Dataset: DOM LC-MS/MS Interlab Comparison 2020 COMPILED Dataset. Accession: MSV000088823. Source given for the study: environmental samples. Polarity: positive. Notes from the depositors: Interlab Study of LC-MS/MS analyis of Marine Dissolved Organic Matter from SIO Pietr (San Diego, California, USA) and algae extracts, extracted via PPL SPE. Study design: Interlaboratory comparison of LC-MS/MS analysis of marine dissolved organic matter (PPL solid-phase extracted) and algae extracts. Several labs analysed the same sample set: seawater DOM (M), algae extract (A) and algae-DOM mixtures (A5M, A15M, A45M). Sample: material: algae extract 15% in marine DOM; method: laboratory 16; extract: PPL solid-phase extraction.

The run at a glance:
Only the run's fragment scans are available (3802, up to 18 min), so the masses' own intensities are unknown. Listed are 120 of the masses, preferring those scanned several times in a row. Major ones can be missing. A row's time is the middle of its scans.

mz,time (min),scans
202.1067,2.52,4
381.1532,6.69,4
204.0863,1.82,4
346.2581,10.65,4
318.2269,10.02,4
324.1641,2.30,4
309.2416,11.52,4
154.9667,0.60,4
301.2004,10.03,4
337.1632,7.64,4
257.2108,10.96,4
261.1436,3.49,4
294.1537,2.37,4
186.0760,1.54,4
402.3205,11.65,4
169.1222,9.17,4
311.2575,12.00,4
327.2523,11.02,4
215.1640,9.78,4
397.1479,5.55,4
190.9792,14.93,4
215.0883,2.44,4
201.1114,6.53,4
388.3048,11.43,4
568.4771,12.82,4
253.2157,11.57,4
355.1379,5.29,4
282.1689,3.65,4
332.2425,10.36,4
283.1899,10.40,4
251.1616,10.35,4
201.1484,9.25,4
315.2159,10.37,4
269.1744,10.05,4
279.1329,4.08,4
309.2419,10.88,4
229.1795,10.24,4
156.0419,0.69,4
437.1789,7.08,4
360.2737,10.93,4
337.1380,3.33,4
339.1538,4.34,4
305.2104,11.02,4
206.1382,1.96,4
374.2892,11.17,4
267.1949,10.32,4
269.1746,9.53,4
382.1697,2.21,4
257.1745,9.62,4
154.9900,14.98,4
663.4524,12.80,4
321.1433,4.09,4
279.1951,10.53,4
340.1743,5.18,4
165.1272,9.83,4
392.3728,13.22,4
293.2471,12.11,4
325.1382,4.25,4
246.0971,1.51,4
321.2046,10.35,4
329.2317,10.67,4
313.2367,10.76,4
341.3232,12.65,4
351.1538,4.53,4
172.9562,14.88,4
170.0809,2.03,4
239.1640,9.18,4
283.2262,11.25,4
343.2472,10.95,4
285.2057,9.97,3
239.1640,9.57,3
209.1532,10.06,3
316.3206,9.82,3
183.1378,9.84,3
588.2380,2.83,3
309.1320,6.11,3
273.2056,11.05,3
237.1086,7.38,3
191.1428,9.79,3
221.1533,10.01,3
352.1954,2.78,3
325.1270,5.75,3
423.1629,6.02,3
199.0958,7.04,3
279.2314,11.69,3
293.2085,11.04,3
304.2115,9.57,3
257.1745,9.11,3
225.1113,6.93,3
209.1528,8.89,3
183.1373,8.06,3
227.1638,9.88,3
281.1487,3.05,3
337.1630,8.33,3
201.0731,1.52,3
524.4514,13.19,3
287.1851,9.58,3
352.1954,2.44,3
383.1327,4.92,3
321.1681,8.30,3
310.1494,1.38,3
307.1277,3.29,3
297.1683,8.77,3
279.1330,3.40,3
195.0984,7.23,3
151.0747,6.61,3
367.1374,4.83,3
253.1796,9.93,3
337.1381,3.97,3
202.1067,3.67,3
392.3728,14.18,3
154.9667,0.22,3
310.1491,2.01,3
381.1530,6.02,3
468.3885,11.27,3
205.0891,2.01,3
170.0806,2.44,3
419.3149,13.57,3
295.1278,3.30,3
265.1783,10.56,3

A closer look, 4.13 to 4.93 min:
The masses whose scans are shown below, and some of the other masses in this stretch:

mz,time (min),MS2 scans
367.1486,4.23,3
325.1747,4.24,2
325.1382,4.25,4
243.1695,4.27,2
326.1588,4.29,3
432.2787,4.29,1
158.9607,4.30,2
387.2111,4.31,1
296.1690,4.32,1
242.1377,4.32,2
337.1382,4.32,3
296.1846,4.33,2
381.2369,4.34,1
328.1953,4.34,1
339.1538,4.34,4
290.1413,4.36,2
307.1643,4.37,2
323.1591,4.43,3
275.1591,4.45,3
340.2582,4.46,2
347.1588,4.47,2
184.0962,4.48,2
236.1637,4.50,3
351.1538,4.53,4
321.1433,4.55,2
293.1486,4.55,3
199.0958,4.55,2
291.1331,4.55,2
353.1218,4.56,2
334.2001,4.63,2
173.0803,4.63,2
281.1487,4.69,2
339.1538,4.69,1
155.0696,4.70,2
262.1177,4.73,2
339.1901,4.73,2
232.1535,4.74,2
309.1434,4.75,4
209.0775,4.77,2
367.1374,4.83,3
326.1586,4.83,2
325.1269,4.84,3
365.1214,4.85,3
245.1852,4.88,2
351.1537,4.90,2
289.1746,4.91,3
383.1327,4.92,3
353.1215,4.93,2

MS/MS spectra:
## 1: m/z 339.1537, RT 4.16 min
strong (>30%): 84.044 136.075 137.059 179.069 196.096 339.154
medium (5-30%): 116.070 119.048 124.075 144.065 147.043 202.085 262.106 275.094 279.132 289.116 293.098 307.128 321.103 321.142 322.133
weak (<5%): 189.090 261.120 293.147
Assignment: Composition C16H23N2O6+; not identified further. (p = 1.00).
Peak formulas, by exact mass:
- 84.044: C4H6NO+
- 116.070: C5H10NO2+
- 119.048: C8H7O+
- 124.075: C7H10NO+
- 136.075: C8H10NO+
- 137.059: C8H9O2+
- 144.065: C6H10NO3+
- 147.043: C9H7O2+
- 179.069: C10H11O3+
- 189.090: C12H13O2+
- 196.096: C10H14NO3+
- 262.106: C14H16NO4+ loss of C2H7NO2
- 279.132: C14H19N2O4+ loss of C2H4O2
- 289.116: C15H17N2O4+
- 307.128: C15H19N2O5+ loss of CH4O
- 339.154: precursor

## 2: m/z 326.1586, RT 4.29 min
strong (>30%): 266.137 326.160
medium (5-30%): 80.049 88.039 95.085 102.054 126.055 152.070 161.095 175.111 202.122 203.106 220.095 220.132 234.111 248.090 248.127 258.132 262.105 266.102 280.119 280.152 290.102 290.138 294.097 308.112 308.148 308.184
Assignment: C16H24NO6+; most likely C16H23NO6 as [M+H]+. No structure assigned. (p = 0.85).
Peak formulas, by exact mass:
- 80.049: C5H6N+
- 88.039: C3H6NO2+
- 95.085: C7H11+
- 102.054: C4H8NO2+
- 126.055: C6H8NO2+
- 152.070: C8H10NO2+
- 161.095: C11H13O+
- 175.111: C12H15O+
- 202.122: C13H16NO+
- 203.106: C13H15O2+
- 220.132: C13H18NO2+
- 234.111: C13H16NO3+ loss of C3H8O3
- 248.127: C14H18NO3+ loss of C2H6O3
- 258.132: C12H20NO5+ loss of C4H4O
- 266.102: C13H16NO5+ loss of C3H8O
- 266.137: C14H20NO4+ loss of C2H4O2
- 290.138: C16H20NO4+ loss of 2 H2O
- 308.148: C16H22NO5+ loss of H2O
- 326.160: precursor

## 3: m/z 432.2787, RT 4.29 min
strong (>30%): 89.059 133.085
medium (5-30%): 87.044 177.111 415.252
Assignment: Likely Nonaethylene glycol, OCCOCCOCCOCCOCCOCCOCCOCCOCCO (C18H38O10, [M+NH4]+). (p = 0.88). Likely class: Organooxygen compounds.
Structure candidates for C18H38O10 [M+NH4]+, most likely first:
- 88% Nonaethylene glycol, OCCOCCOCCOCCOCCOCCOCCOCCOCCO
- 12% not listed
Peak formulas, by exact mass:
- 87.044: C4H7O2+
- 89.059: C4H9O2+ (*CCOCCO)
- 133.085: C6H13O3+ (*CCOCCOCCO)
- 177.111: C8H17O4+ (*CCOCCOCCOCCO)
- 415.252: C18H39O10+ loss of NH3

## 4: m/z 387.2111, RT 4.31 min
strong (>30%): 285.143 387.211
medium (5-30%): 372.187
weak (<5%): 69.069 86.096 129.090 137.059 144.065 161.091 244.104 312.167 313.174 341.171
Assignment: Small ions: 161.091 C6H13N2O3+, 144.065 C6H10NO3+, 86.096 C5H12N+. Formula candidates: C18H31N2O7+ 0.23. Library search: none.

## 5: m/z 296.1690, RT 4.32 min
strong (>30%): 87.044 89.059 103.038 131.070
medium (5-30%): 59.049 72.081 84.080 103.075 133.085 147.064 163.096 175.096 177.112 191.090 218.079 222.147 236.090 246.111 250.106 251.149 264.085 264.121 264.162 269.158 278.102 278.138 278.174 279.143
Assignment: Tentatively 1,4,7,10,13,16-hexaoxacyclooctadecan-2-one, O=C1COCCOCCOCCOCCOCCO1 (C12H22O7, [M+NH4]+). (p = 0.63).
Structure candidates for C12H22O7 [M+NH4]+, most likely first:
- 63% 1,4,7,10,13,16-hexaoxacyclooctadecan-2-one, O=C1COCCOCCOCCOCCOCCO1
- 37% not listed
Peak formulas, by exact mass:
- 59.049: C3H7O+
- 87.044: C4H7O2+
- 89.059: C4H9O2+
- 103.038: C4H7O3+
- 103.075: C5H11O2+
- 131.070: C6H11O3+
- 133.085: C6H13O3+
- 147.064: C6H11O4+
- 163.096: C7H15O4+
- 175.096: C8H15O4+
- 177.112: C8H17O4+
- 191.090: C8H15O5+
- 251.149: C11H23O6+ loss of CH3NO
- 269.158: C11H25O7+ loss of HCN
- 279.143: C12H23O7+ loss of NH3

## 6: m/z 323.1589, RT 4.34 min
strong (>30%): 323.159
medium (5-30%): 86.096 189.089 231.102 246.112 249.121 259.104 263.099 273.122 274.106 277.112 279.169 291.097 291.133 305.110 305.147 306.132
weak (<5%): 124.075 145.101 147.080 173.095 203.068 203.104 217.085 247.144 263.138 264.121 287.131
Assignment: Best ion formula, uncertain: C16H23N2O5+. (p = 0.65).
Peak formulas, by exact mass:
- 86.096: C5H12N+
- 124.075: C7H10NO+
- 145.101: C11H13+
- 147.080: C10H11O+
- 173.095: C12H13O+
- 217.085: C13H13O3+
- 231.102: C14H15O3+ loss of C2H8N2O2
- 246.112: C14H16NO3+ loss of C2H7NO2
- 247.144: C14H19N2O2+ loss of C2H4O3
- 263.138: C14H19N2O3+ loss of C2H4O2
- 264.121: C14H18NO4+ loss of C2H5NO
- 273.122: C15H17N2O3+
- 274.106: C15H16NO4+
- 279.169: C15H23N2O3+ loss of CO2
- 291.133: C15H19N2O4+ loss of CH4O
- 305.147: C16H21N2O4+ loss of H2O
- 306.132: C16H20NO5+ loss of NH3
- 323.159: precursor

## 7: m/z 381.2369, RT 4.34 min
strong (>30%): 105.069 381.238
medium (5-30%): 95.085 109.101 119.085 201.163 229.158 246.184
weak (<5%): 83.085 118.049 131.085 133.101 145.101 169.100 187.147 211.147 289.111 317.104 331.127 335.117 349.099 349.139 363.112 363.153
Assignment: Small ions: 169.100 C13H13+, 145.101 C11H13+, 131.085 C10H11+, 119.085 C9H11+, 118.049 C4H8NO3+, 109.101 C8H13+, 105.069 C8H9+, 95.085 C7H11+, 83.085 C6H11+. Formula candidates: C20H33N2O5+ 0.28. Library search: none.

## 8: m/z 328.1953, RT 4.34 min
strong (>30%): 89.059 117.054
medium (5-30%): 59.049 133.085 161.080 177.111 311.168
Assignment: Likely COC(=O)COCCOCCOCCOCCOCCO (C13H26O8, [M+NH4]+). (p = 0.72).
Structure candidates for C13H26O8 [M+NH4]+, most likely first:
- 72% COC(=O)COCCOCCOCCOCCOCCO
- 28% not listed
Peak formulas, by exact mass:
- 59.049: C3H7O+
- 89.059: C4H9O2+ (*CCOCCO)
- 117.054: C5H9O3+
- 133.085: C6H13O3+ (*CCOCCOCCO)
- 161.080: C7H13O4+
- 177.111: C8H17O4+ (*CCOCCOCCOCCO)
- 311.168: C13H27O8+ loss of NH3

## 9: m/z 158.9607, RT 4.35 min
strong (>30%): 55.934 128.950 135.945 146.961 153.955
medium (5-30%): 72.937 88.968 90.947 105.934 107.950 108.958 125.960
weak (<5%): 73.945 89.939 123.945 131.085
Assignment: Reads as inorganic or metal-containing ion. (p = 0.80)

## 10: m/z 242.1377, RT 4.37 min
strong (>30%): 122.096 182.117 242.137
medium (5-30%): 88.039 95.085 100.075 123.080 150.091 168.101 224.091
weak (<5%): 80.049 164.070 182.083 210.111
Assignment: Tentatively C=C(C)C1CNC(C(=O)OC)C1CC(=O)OC (C12H19NO4, [M+H]+). (p = 0.51). Likely class: Carboxylic acids and derivatives.
Structure candidates for C12H19NO4 [M+H]+, most likely first:
- 51% C=C(C)C1CNC(C(=O)OC)C1CC(=O)OC
- 49% not listed
Peak formulas, by exact mass:
- 80.049: C5H6N+
- 88.039: C3H6NO2+
- 95.085: C7H11+
- 100.075: C5H10NO+
- 122.096: C8H12N+
- 123.080: C8H11O+
- 150.091: C9H12NO+ loss of C3H8O3
- 164.070: C9H10NO2+
- 168.101: C9H14NO2+ loss of C3H6O2
- 182.117: C10H16NO2+ loss of C2H4O2
- 210.111: C11H16NO3+ loss of CH4O
- 242.137: precursor

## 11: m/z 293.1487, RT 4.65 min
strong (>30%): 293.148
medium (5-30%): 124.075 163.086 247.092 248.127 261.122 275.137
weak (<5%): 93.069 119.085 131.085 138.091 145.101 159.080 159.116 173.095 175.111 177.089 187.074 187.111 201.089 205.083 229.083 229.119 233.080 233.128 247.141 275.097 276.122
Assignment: Composition C15H21N2O4+; not identified further. A better scan would help confirm this. (p = 0.96).
Peak formulas, by exact mass:
- 93.069: C7H9+
- 119.085: C9H11+
- 124.075: C7H10NO+
- 131.085: C10H11+
- 138.091: C8H12NO+
- 145.101: C11H13+
- 159.080: C11H11O+
- 159.116: C12H15+
- 163.086: C9H11N2O+
- 173.095: C12H13O+
- 175.111: C12H15O+
- 187.111: C13H15O+
- 233.080: C13H13O4+ loss of C2H8N2
- 233.128: C13H17N2O2+ loss of C2H4O2
- 248.127: C14H18NO3+ loss of CH3NO
- 261.122: C14H17N2O3+ loss of CH4O
- 276.122: C15H18NO4+ loss of NH3
- 293.148: precursor

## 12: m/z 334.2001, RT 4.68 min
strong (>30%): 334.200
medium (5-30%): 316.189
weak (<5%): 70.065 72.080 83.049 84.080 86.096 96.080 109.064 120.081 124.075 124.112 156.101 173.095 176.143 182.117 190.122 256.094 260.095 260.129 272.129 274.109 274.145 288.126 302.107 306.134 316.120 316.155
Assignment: C19H28NO4+; most likely C19H27NO4 as [M+H]+. No structure assigned. (p = 0.84).
Structure candidates for C19H27NO4 [M+H]+, most likely first:
- 23% Drotebanol, COc1ccc2c(c1OC)C13CCN(C)C(C2)C1(O)CCC(O)C3
- 5% C=C1CC(O)C2C(OC(=O)C2N2CCCCC2)C2C(C)C(=O)CC12
- 72% not listed
Peak formulas, by exact mass:
- 70.065: C4H8N+
- 72.080: C4H10N+
- 83.049: C5H7O+
- 84.080: C5H10N+
- 86.096: C5H12N+
- 96.080: C6H10N+
- 109.064: C7H9O+
- 120.081: C8H10N+
- 124.075: C7H10NO+
- 124.112: C8H14N+
- 156.101: C8H14NO2+
- 173.095: C12H13O+
- 176.143: C12H18N+
- 182.117: C10H16NO2+
- 190.122: C12H16NO+
- 316.189: C19H26NO3+ loss of H2O
- 334.200: precursor

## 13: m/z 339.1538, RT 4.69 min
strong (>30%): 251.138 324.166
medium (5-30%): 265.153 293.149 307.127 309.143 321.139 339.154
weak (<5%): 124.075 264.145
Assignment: Best ion formula, uncertain: C16H23N2O6+. (p = 0.52).
Peak formulas, by exact mass:
- 124.075: C7H10NO+
- 251.138: C13H19N2O3+ loss of C3H4O3
- 265.153: C14H21N2O3+ loss of C2H2O3
- 293.149: C15H21N2O4+ loss of CH2O2
- 307.127: C15H19N2O5+ loss of CH4O
- 309.143: C15H21N2O5+ loss of CH2O
- 339.154: precursor

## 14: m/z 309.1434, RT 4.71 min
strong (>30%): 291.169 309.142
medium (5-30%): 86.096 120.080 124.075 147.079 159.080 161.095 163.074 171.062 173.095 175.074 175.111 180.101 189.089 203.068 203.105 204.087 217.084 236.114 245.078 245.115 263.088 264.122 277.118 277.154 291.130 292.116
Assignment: Losses from the precursor: NH3 to 292.116, CH4O to 277.118, CH3NO to 264.122, C5H7NO3 to 180.101. Small ions: 124.075 C7H10NO+, 120.080 C8H10N+, 86.096 C5H12N+. Possible markers: 120.080 (phenylalanine immonium), 86.096 (leucine or isoleucine immonium). No formula scored well. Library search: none.

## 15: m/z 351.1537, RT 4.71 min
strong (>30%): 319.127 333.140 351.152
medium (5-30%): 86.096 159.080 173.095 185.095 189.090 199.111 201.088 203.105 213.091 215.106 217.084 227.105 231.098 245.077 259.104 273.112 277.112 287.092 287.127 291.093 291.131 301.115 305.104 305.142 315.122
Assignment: Composition C17H23N2O6+; not identified further. A better scan would help confirm this.

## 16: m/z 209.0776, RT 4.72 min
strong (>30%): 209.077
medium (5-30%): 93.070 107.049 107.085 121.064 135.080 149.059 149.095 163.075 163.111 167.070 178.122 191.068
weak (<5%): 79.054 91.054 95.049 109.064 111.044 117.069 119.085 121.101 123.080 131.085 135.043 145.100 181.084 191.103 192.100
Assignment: Losses from the precursor: H2O to 191.068. Small ions: 111.044 C6H7O2+, 107.085 C8H11+, 93.070 C7H9+, 79.054 C6H7+. No formula scored well. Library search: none.

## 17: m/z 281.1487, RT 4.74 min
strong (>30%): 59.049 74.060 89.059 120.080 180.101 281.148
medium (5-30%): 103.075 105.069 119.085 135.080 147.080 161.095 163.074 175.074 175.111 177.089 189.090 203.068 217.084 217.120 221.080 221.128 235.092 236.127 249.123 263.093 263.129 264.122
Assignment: C14H21N2O4+; most likely C14H20N2O4 as [M+H]+. No structure assigned. (p = 0.78).
Structure candidates for C14H20N2O4 [M+H]+, most likely first:
- 7% COCC(N)C(=O)NC(Cc1ccccc1)C(=O)OC
- 3% COC(=O)C(Cc1ccccc1)NC(=O)C(N)C(C)O (in silico)
- 90% not listed
Peak formulas, by exact mass:
- 59.049: C3H7O+
- 74.060: C3H8NO+
- 103.075: C5H11O2+
- 105.069: C8H9+
- 119.085: C9H11+
- 120.080: C8H10N+
- 135.080: C9H11O+
- 147.080: C10H11O+
- 161.095: C11H13O+
- 163.074: C10H11O2+
- 175.074: C11H11O2+
- 175.111: C12H15O+
- 180.101: C10H14NO2+
- 189.090: C12H13O2+ loss of C2H8N2O2
- 221.080: C12H13O4+ loss of C2H8N2
- 221.128: C12H17N2O2+ loss of C2H4O2
- 236.127: C13H18NO3+ loss of CH3NO
- 249.123: C13H17N2O3+ loss of CH4O
- 264.122: C14H18NO4+ loss of NH3
- 281.148: precursor

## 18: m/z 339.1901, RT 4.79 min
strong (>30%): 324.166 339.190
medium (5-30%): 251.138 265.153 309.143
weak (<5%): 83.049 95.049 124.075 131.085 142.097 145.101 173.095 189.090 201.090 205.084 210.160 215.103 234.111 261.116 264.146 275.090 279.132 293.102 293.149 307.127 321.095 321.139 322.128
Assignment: Best ion formula, uncertain: C17H27N2O5+. A better scan would help confirm this. (p = 0.75).
Peak formulas, by exact mass:
- 83.049: C5H7O+
- 95.049: C6H7O+
- 124.075: C7H10NO+
- 131.085: C10H11+
- 145.101: C11H13+
- 173.095: C12H13O+
- 189.090: C12H13O2+
- 234.111: C13H16NO3+
- 251.138: C13H19N2O3+ loss of C4H8O2
- 265.153: C14H21N2O3+ loss of C3H6O2
- 279.132: C14H19N2O4+ loss of C3H8O
- 293.149: C15H21N2O4+ loss of C2H6O
- 309.143: C15H21N2O5+ loss of C2H6
- 324.166: C16H24N2O5+•
- 339.190: precursor

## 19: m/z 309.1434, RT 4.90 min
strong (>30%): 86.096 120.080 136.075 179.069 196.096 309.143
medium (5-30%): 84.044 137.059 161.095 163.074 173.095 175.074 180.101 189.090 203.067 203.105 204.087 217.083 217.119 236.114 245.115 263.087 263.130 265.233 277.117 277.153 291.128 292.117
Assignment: C15H21N2O5+; most likely C15H20N2O5 as [M+H]+. No structure assigned. (p = 0.87).
Peak formulas, by exact mass:
- 84.044: C4H6NO+
- 86.096: C5H12N+
- 120.080: C8H10N+
- 136.075: C8H10NO+
- 137.059: C8H9O2+
- 161.095: C11H13O+
- 163.074: C10H11O2+
- 173.095: C12H13O+
- 175.074: C11H11O2+
- 179.069: C10H11O3+
- 180.101: C10H14NO2+
- 189.090: C12H13O2+
- 196.096: C10H14NO3+
- 217.119: C9H17N2O4+ loss of C6H4O
- 277.117: C14H17N2O4+ loss of CH4O
- 292.117: C15H18NO5+ loss of NH3
- 309.143: precursor

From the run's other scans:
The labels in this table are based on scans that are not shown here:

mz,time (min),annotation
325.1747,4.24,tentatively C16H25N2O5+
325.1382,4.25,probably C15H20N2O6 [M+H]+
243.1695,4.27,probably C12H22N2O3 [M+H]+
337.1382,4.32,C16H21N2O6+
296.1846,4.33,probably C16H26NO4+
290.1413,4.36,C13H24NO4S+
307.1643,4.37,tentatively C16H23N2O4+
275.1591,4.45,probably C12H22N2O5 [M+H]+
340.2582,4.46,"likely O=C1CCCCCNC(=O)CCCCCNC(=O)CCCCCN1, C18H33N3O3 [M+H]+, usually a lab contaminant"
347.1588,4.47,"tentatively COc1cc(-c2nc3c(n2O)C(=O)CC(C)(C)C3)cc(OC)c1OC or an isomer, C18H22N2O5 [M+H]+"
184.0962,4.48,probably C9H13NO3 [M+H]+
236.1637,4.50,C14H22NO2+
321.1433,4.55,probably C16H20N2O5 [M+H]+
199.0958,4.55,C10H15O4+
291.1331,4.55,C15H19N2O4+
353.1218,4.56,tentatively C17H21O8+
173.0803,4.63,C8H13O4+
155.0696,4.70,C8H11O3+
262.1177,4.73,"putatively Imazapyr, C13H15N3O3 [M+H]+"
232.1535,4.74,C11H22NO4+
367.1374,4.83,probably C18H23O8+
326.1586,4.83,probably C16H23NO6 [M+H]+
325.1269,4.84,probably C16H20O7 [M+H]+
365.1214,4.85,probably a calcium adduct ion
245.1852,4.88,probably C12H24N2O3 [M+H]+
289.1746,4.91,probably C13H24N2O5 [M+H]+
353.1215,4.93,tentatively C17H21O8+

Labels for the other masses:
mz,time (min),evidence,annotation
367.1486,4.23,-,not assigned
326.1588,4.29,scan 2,probably C16H23NO6 [M+H]+
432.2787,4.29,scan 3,"likely Nonaethylene glycol, C18H38O10 [M+NH4]+, usually a lab contaminant"
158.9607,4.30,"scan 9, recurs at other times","probably an inorganic or metal-containing ion (perhaps background, or a peak's tail)"
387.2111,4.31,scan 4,not assigned
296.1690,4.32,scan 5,"tentatively 1,4,7,10,13,16-hexaoxacyclooctadecan-2-one, C12H22O7 [M+NH4]+, usually a lab contaminant"
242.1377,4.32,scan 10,"tentatively C=C(C)C1CNC(C(=O)OC)C1CC(=O)OC, C12H19NO4 [M+H]+"
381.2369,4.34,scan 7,not assigned
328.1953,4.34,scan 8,"likely COC(=O)COCCOCCOCCOCCOCCO, C13H26O8 [M+NH4]+, usually a lab contaminant"
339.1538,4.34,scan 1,C16H23N2O6+
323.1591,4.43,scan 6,tentatively C16H23N2O5+
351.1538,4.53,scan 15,probably C17H23N2O6+
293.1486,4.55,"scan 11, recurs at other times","probably C15H21N2O4+ (perhaps background, or a peak's tail)"
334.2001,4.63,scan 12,probably C19H27NO4 [M+H]+
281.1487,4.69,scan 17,probably C14H20N2O4 [M+H]+
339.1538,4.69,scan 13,tentatively C16H23N2O6+
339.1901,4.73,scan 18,tentatively C17H27N2O5+
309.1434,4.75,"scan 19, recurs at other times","probably C15H20N2O5 [M+H]+ (perhaps background, or a peak's tail)"
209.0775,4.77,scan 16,not assigned
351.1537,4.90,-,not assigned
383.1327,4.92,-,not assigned